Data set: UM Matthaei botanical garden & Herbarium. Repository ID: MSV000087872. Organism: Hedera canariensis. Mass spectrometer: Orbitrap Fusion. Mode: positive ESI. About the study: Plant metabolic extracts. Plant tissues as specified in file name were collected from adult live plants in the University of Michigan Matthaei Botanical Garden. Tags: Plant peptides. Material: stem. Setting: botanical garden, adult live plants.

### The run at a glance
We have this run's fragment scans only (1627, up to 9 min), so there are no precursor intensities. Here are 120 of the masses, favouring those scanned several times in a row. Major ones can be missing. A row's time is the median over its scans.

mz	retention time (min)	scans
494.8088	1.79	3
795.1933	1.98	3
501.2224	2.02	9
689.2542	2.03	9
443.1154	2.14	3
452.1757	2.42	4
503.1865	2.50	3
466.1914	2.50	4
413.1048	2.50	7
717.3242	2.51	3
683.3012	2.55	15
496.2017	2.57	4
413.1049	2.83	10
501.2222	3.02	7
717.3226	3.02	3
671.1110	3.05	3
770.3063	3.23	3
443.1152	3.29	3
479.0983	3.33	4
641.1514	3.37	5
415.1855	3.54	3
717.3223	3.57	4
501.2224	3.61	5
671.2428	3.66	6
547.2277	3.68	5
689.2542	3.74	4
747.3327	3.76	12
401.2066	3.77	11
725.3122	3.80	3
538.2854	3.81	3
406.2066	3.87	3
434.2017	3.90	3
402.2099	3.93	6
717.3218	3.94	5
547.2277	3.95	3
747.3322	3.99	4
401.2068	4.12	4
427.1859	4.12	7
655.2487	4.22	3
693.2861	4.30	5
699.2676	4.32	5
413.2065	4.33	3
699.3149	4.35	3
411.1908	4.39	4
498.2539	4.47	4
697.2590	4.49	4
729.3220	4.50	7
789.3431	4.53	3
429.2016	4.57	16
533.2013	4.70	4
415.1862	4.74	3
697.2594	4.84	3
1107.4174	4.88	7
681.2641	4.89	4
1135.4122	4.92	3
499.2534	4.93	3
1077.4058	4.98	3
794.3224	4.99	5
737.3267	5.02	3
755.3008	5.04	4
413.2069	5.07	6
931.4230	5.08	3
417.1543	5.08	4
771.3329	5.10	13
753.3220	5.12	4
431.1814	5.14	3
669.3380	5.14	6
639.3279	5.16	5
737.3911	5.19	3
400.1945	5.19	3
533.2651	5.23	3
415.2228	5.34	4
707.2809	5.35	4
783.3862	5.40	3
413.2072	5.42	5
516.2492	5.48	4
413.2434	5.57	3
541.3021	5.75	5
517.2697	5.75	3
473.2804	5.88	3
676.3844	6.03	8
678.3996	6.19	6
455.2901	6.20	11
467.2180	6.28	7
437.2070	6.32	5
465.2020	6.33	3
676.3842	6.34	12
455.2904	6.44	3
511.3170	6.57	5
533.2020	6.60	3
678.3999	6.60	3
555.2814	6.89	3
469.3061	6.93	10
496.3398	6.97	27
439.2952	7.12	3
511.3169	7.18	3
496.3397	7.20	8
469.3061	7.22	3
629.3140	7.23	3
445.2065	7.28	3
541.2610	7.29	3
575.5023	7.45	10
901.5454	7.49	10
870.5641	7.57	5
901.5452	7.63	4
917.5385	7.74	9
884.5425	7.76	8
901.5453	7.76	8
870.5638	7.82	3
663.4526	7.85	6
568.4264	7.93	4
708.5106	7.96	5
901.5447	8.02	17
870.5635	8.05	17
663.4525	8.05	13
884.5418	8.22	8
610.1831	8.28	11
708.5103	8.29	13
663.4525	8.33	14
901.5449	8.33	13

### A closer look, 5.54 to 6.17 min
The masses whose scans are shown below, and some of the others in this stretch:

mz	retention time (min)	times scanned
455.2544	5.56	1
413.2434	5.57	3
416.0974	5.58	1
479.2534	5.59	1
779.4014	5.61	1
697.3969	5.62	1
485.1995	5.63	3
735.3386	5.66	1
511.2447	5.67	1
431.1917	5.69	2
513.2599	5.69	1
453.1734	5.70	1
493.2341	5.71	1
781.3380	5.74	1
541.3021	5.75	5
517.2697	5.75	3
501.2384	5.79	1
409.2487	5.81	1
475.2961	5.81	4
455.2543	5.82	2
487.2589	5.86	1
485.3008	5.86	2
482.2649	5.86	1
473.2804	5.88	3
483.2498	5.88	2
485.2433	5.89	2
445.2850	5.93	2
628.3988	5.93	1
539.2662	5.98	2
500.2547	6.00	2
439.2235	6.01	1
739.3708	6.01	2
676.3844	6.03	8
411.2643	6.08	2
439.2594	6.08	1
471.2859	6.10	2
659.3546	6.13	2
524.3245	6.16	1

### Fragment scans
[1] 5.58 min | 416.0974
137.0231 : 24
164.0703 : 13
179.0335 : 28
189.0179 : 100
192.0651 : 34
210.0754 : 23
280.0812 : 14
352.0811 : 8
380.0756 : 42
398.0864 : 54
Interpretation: Composition C20H18NO9+; not identified further. (p = 0.99).
Peak assignments: m/z 137.0231 C7H5O3+; m/z 164.0703 C9H10NO2+; m/z 179.0335 C9H7O4+; m/z 192.0651 C10H10NO3+; m/z 210.0754 C10H12NO4+; m/z 280.0812 C13H14NO6+; m/z 352.0811 C19H14NO6+ loss of CH2O2 + H2O; m/z 380.0756 C20H14NO7+ loss of 2 H2O; m/z 398.0864 C20H16NO8+ loss of H2O

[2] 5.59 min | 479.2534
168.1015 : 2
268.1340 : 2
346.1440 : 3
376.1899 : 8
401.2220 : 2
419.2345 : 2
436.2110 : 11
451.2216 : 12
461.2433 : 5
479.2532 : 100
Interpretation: Best ion formula, uncertain: C28H35N2O5+. (p = 0.74).
Peak assignments: m/z 168.1015 C9H14NO2+; m/z 346.1440 C22H20NO3+; m/z 376.1899 C24H26NO3+; m/z 401.2220 C26H29N2O2+ loss of C2H6O3; m/z 436.2110 C26H30NO5+ loss of C2H5N; m/z 451.2216 C26H31N2O5+ loss of C2H4; m/z 461.2433 C28H33N2O4+ loss of H2O; m/z 479.2532 C28H35N2O5+ precursor

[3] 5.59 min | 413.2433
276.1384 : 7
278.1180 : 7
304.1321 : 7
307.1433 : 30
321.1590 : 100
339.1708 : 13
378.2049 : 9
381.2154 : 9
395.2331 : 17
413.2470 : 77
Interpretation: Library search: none. Tentative formulas, best first: C24H33N2O4+ 0.79. If right, neutral C24H32N2O4, [M+H]+. If C24H33N2O4+: fragments: 395.2331 C24H31N2O3+, 378.2049 C24H28NO3+, 339.1708 C20H23N2O3+. Losses from the precursor: H2O to 395.2331.

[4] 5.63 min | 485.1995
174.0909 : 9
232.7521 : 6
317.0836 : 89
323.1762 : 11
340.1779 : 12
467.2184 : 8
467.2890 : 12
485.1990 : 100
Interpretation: Best ion formula, uncertain: C21H34NaO11+. This scan alone may not settle the call. (p = 0.72).
Peak assignments: m/z 317.0836 C11H18NaO9+; m/z 485.1990 C21H34NaO11+ precursor

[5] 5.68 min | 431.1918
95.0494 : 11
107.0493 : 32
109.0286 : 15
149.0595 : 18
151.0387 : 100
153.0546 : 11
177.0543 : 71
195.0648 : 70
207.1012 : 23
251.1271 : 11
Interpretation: C20H31O10+; most likely C20H30O10 as [M+H]+. No structure assigned. (p = 0.96).
Peak assignments: m/z 95.0494 C6H7O+; m/z 107.0493 C7H7O+; m/z 109.0286 C6H5O2+; m/z 149.0595 C9H9O2+; m/z 151.0387 C8H7O3+; m/z 153.0546 C8H9O3+; m/z 177.0543 C10H9O3+; m/z 195.0648 C10H11O4+; m/z 207.1012 C12H15O3+; m/z 251.1271 C14H19O4+
Candidates, with the chance of each: C=CC1C(OC2OC(CO)C(O)C(O)C2O)OC=C(C(=O)OCCCC)C1CC=O as [M+H]+, p=0.48; C=CC1C(OC2OC(CO)C(O)C(O)C2O)OC=C2C(=O)OC(OCCCC)CC21 as [M+H]+, p=0.13; C=CC1C(OC2OC(CO)C(O)C(O)C2O)OC=C(C(=O)OCCCC)C1CC(O)O as [M+H-H2O]+, p=0.08; other, p=0.31

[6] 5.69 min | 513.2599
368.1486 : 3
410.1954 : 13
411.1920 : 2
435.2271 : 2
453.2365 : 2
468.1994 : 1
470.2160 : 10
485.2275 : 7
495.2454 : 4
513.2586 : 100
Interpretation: Best ion formula, uncertain: C31H38NaO5+. This ion alone may not settle the call.

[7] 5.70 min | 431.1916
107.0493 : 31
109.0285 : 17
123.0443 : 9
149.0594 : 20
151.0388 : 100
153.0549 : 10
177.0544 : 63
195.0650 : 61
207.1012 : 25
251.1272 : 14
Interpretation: C20H31O10+; most likely C20H30O10 as [M+H]+. No structure assigned. (p = 0.96).
Peak assignments: m/z 107.0493 C7H7O+; m/z 109.0285 C6H5O2+; m/z 123.0443 C7H7O2+; m/z 149.0594 C9H9O2+; m/z 151.0388 C8H7O3+; m/z 153.0549 C8H9O3+; m/z 177.0544 C10H9O3+; m/z 195.0650 C10H11O4+; m/z 207.1012 C12H15O3+; m/z 251.1272 C14H19O4+
Candidates, with the chance of each: C=CC1C(OC2OC(CO)C(O)C(O)C2O)OC=C(C(=O)OCCCC)C1CC=O as [M+H]+, p=0.48; C=CC1C(OC2OC(CO)C(O)C(O)C2O)OC=C2C(=O)OC(OCCCC)CC21 as [M+H]+, p=0.13; C=CC1C(OC2OC(CO)C(O)C(O)C2O)OC=C(C(=O)OCCCC)C1CC(O)O as [M+H-H2O]+, p=0.08; other, p=0.31

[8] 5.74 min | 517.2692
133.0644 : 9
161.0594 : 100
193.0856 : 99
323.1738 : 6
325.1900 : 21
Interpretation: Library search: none. Tentative formulas, best first: C31H37N2O5+ 0.41.

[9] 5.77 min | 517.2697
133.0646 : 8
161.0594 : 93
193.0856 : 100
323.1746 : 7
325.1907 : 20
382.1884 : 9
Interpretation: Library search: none. Tentative formulas, best first: C31H37N2O5+ 0.19.

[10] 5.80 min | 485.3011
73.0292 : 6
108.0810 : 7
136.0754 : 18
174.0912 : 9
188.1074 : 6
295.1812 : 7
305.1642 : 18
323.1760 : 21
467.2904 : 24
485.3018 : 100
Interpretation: Best ion formula, uncertain: C28H41N2O5+. This scan alone may not settle the call. (p = 0.73).
Peak assignments: m/z 73.0292 C3H5O2+; m/z 108.0810 C7H10N+; m/z 136.0754 C8H10NO+; m/z 174.0912 C11H12NO+; m/z 188.1074 C12H14NO+; m/z 323.1760 C20H23N2O2+; m/z 467.2904 C28H39N2O4+ loss of H2O; m/z 485.3018 C28H41N2O5+ precursor

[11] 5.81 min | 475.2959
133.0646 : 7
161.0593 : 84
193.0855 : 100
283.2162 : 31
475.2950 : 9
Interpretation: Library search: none. Tentative formulas, best first: C30H39N2O3+ 0.15.

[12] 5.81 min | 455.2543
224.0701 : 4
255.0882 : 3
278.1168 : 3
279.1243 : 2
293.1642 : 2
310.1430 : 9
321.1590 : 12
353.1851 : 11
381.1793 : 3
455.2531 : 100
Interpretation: C26H35N2O5+; most likely C26H34N2O5 as [M+H]+. No structure assigned. (p = 0.94).
Peak assignments: m/z 224.0701 C14H10NO2+; m/z 255.0882 C15H13NO3+•; m/z 278.1168 C18H16NO2+; m/z 279.1243 C18H17NO2+•; m/z 293.1642 C19H21N2O+; m/z 310.1430 C19H20NO3+; m/z 321.1590 C20H21N2O2+; m/z 353.1851 C21H25N2O3+; m/z 381.1793 C22H25N2O4+ loss of C4H10O; m/z 455.2531 C26H35N2O5+ precursor

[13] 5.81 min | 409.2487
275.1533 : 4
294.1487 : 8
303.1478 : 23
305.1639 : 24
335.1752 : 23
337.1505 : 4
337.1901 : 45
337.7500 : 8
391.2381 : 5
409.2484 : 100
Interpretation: Composition C25H33N2O3+; not identified further. (p = 0.95).
Peak assignments: m/z 275.1533 C19H19N2+; m/z 294.1487 C19H20NO2+; m/z 305.1639 C20H21N2O+; m/z 335.1752 C21H23N2O2+ loss of C4H10O; m/z 337.1901 C21H25N2O2+ loss of C4H8O; m/z 391.2381 C25H31N2O2+ loss of H2O; m/z 409.2484 C25H33N2O3+ precursor

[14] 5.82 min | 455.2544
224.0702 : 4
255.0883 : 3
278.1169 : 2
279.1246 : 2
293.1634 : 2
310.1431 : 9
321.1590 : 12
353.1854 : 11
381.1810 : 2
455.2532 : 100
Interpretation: C26H35N2O5+; most likely C26H34N2O5 as [M+H]+. No structure assigned. (p = 0.94).
Peak assignments: m/z 224.0702 C14H10NO2+; m/z 255.0883 C15H13NO3+•; m/z 278.1169 C18H16NO2+; m/z 279.1246 C18H17NO2+•; m/z 310.1431 C19H20NO3+; m/z 321.1590 C20H21N2O2+; m/z 353.1854 C21H25N2O3+; m/z 381.1810 C22H25N2O4+ loss of C4H10O; m/z 455.2532 C26H35N2O5+ precursor

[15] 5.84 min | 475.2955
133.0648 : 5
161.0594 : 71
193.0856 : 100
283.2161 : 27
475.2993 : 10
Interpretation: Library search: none. Tentative formulas, best first: C30H39N2O3+ 0.28.

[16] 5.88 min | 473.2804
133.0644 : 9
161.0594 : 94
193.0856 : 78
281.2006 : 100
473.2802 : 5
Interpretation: Best ion formula, uncertain: C30H37N2O3+. This scan alone may not settle the call. (p = 0.54).
Peak assignments: m/z 133.0644 C9H9O+; m/z 161.0594 C10H9O2+; m/z 193.0856 C11H13O3+; m/z 281.2006 C19H25N2+; m/z 473.2802 C30H37N2O3+ precursor

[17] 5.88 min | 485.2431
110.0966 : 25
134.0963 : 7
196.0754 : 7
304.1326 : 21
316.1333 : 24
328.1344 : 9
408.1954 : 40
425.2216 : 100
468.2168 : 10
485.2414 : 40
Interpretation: Best ion formula, uncertain: C30H33N2O4+. (p = 0.81).
Peak assignments: m/z 110.0966 C7H12N+; m/z 134.0963 C9H12N+; m/z 196.0754 C13H10NO+; m/z 304.1326 C20H18NO2+; m/z 316.1333 C21H18NO2+; m/z 408.1954 C28H26NO2+ loss of C2H7NO2; m/z 425.2216 C28H29N2O2+ loss of C2H4O2; m/z 468.2168 C30H30NO4+ loss of NH3; m/z 485.2414 C30H33N2O4+ precursor

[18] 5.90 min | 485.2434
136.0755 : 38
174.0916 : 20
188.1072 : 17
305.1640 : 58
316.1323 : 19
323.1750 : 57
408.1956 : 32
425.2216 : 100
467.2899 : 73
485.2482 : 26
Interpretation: Best ion formula, uncertain: C30H33N2O4+. This scan alone may not settle the call. (p = 0.79).
Peak assignments: m/z 136.0755 C8H10NO+; m/z 174.0916 C11H12NO+; m/z 188.1072 C12H14NO+; m/z 305.1640 C20H21N2O+; m/z 316.1323 C21H18NO2+; m/z 323.1750 C20H23N2O2+; m/z 408.1956 C28H26NO2+ loss of C2H7NO2; m/z 425.2216 C28H29N2O2+ loss of C2H4O2; m/z 485.2482 C30H33N2O4+ precursor

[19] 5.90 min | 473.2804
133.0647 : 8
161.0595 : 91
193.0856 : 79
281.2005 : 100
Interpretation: Best ion formula, uncertain: C30H37N2O3+. This scan alone may not settle the call. (p = 0.63).
Peak assignments: m/z 133.0647 C9H9O+; m/z 161.0595 C10H9O2+; m/z 193.0856 C11H13O3+; m/z 281.2005 C19H25N2+

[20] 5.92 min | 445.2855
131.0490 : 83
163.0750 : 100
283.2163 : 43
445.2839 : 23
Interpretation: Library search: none. Tentative formulas, best first: C29H37N2O2+ 0.13.

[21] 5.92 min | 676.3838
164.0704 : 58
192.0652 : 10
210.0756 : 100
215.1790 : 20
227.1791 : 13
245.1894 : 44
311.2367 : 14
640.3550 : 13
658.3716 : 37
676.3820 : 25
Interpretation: Best ion formula, uncertain: C40H54NO8+. (p = 0.66).
Peak assignments: m/z 164.0704 C9H10NO2+; m/z 192.0652 C10H10NO3+; m/z 210.0756 C10H12NO4+; m/z 215.1790 C16H23+; m/z 227.1791 C17H23+; m/z 245.1894 C17H25O+; m/z 311.2367 C22H31O+; m/z 658.3716 C40H52NO7+ loss of H2O; m/z 676.3820 C40H54NO8+ precursor

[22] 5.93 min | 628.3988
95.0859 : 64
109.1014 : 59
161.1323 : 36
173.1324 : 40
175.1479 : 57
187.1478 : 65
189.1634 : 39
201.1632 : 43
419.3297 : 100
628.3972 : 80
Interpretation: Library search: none. Tentative formulas, best first: C40H54NO5+ 0.72. If C40H54NO5+: assigned product ions: 419.3297 C30H43O+, 201.1632 C15H21+, 189.1634 C14H21+, 187.1478 C14H19+, 175.1479 C13H19+, 173.1324 C13H17+, 161.1323 C12H17+, 109.1014 C8H13+, 95.0859 C7H11+.

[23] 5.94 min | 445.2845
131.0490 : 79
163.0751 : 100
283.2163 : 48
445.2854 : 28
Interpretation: The ion is best explained as C29H37N2O2+.
Peak assignments: m/z 131.0490 C9H7O+; m/z 163.0751 C10H11O2+; m/z 283.2163 C19H27N2+; m/z 445.2854 C29H37N2O2+ precursor

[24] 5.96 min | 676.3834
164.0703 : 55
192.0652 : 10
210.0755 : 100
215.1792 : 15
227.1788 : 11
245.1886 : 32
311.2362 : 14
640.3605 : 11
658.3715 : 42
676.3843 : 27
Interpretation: Best ion formula, uncertain: C40H54NO8+. (p = 0.66).
Peak assignments: m/z 164.0703 C9H10NO2+; m/z 192.0652 C10H10NO3+; m/z 210.0755 C10H12NO4+; m/z 215.1792 C16H23+; m/z 227.1788 C17H23+; m/z 311.2362 C22H31O+; m/z 658.3715 C40H52NO7+ loss of H2O; m/z 676.3843 C40H54NO8+ precursor

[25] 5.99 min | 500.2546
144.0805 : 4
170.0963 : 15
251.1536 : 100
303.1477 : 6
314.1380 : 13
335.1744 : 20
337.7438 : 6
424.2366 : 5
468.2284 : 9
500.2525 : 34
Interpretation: Composition C30H34N3O4+; not identified further. (p = 0.97).
Peak assignments: m/z 144.0805 C10H10N+; m/z 170.0963 C12H12N+; m/z 251.1536 C17H19N2+; m/z 314.1380 C18H20NO4+; m/z 335.1744 C21H23N2O2+; m/z 424.2366 C28H30N3O+ loss of C2H4O3; m/z 468.2284 C29H30N3O3+ loss of CH4O; m/z 500.2525 C30H34N3O4+ precursor

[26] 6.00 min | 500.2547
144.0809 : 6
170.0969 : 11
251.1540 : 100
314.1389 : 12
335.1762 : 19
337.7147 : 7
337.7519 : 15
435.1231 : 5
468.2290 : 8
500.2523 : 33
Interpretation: Composition C30H34N3O4+; not identified further. (p = 0.97).
Peak assignments: m/z 144.0809 C10H10N+; m/z 170.0969 C12H12N+; m/z 251.1540 C17H19N2+; m/z 314.1389 C18H20NO4+; m/z 468.2290 C29H30N3O3+ loss of CH4O; m/z 500.2523 C30H34N3O4+ precursor

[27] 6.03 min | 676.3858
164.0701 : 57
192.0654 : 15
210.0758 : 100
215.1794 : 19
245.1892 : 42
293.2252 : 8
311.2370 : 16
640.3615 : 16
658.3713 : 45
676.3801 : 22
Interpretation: Best ion formula, uncertain: C40H54NO8+. (p = 0.66).
Peak assignments: m/z 164.0701 C9H10NO2+; m/z 192.0654 C10H10NO3+; m/z 210.0758 C10H12NO4+; m/z 215.1794 C16H23+; m/z 245.1892 C17H25O+; m/z 293.2252 C22H29+; m/z 311.2370 C22H31O+; m/z 640.3615 C40H50NO6+ loss of 2 H2O; m/z 658.3713 C40H52NO7+ loss of H2O; m/z 676.3801 C40H54NO8+ precursor

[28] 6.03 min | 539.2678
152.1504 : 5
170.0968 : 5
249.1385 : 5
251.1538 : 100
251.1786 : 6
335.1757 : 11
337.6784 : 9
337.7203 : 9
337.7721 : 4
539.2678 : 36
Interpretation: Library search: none. Tentative formulas, best first: C37H35N2O2+ 0.13.

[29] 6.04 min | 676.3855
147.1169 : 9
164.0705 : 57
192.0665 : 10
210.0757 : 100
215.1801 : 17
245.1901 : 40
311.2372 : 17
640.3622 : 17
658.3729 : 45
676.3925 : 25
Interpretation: Best ion formula, uncertain: C40H54NO8+. (p = 0.66).
Peak assignments: m/z 147.1169 C11H15+; m/z 164.0705 C9H10NO2+; m/z 210.0757 C10H12NO4+; m/z 215.1801 C16H23+; m/z 245.1901 C17H25O+; m/z 311.2372 C22H31O+; m/z 640.3622 C40H50NO6+ loss of 2 H2O; m/z 658.3729 C40H52NO7+ loss of H2O

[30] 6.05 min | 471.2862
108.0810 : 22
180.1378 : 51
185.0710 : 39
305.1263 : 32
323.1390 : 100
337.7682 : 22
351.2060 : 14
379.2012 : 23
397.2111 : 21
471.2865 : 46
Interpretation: Composition C30H40NaO3+; not identified further. This ion alone may not settle the call. Some main peaks are unassigned, so the spectrum may be mixed.

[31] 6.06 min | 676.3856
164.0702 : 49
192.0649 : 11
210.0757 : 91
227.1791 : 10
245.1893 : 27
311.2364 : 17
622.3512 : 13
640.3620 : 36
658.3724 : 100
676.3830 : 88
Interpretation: Best ion formula, uncertain: C40H54NO8+. (p = 0.66).
Peak assignments: m/z 164.0702 C9H10NO2+; m/z 192.0649 C10H10NO3+; m/z 210.0757 C10H12NO4+; m/z 227.1791 C17H23+; m/z 245.1893 C17H25O+; m/z 311.2364 C22H31O+; m/z 622.3512 C40H48NO5+ loss of 3 H2O; m/z 640.3620 C40H50NO6+ loss of 2 H2O; m/z 658.3724 C40H52NO7+ loss of H2O; m/z 676.3830 C40H54NO8+ precursor

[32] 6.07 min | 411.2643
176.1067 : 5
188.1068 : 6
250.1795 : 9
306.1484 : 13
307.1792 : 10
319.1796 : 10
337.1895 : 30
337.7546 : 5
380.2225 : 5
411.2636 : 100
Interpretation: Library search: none. No confident formula. Losses from the precursor: CH5N to 380.2225.

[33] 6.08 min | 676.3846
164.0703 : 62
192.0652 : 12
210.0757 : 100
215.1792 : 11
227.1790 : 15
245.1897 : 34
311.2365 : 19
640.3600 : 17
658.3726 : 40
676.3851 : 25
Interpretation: Best ion formula, uncertain: C40H54NO8+. (p = 0.66).
Peak assignments: m/z 164.0703 C9H10NO2+; m/z 192.0652 C10H10NO3+; m/z 210.0757 C10H12NO4+; m/z 215.1792 C16H23+; m/z 227.1790 C17H23+; m/z 245.1897 C17H25O+; m/z 311.2365 C22H31O+; m/z 658.3726 C40H52NO7+ loss of H2O; m/z 676.3851 C40H54NO8+ precursor

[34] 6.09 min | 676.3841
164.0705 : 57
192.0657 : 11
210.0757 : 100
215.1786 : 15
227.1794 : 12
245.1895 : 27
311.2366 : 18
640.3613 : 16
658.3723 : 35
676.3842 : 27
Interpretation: Best ion formula, uncertain: C40H54NO8+. (p = 0.66).
Peak assignments: m/z 164.0705 C9H10NO2+; m/z 192.0657 C10H10NO3+; m/z 210.0757 C10H12NO4+; m/z 215.1786 C16H23+; m/z 227.1794 C17H23+; m/z 245.1895 C17H25O+; m/z 311.2366 C22H31O+; m/z 640.3613 C40H50NO6+ loss of 2 H2O; m/z 658.3723 C40H52NO7+ loss of H2O; m/z 676.3842 C40H54NO8+ precursor

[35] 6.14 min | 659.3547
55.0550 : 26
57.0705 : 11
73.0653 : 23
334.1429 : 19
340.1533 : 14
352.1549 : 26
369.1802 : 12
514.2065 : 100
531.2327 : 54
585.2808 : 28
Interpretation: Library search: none. No confident formula.

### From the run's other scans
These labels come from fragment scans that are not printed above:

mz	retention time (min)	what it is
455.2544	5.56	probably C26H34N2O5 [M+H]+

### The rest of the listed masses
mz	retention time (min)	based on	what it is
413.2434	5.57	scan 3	unknown
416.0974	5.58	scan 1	C20H18NO9+
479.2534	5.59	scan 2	tentatively C28H35N2O5+
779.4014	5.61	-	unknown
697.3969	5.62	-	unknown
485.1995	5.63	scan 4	tentatively C21H34NaO11+
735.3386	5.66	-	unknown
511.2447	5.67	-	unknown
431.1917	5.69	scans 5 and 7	probably C20H30O10 [M+H]+
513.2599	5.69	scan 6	tentatively C31H38NaO5+
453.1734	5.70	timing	probably [M+Na]+ of the molecule that gives 431.1917 (C20H30O10)
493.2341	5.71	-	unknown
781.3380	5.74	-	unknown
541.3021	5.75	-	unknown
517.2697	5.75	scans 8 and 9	unknown
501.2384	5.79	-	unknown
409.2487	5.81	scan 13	C25H33N2O3+
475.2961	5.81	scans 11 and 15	unknown
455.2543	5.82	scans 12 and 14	probably C26H34N2O5 [M+H]+
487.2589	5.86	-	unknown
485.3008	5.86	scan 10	tentatively C28H41N2O5+
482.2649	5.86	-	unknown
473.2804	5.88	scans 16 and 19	tentatively C30H37N2O3+
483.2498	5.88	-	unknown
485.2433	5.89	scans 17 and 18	tentatively C30H33N2O4+
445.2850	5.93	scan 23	C29H37N2O2+
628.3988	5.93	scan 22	unknown
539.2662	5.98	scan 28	unknown
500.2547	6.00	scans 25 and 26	C30H34N3O4+
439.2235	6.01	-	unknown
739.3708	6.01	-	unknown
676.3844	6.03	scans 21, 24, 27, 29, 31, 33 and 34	tentatively C40H54NO8+
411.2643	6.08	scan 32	unknown
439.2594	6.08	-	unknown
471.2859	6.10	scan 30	probably C30H40NaO3+ (the spectrum may be mixed)
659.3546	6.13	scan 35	unknown
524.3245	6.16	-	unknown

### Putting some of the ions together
- At 5.69 min, 2 masses probably come from one molecule, C20H30O10: 431.1917 [M+H]+ and 453.1734 [M+Na]+.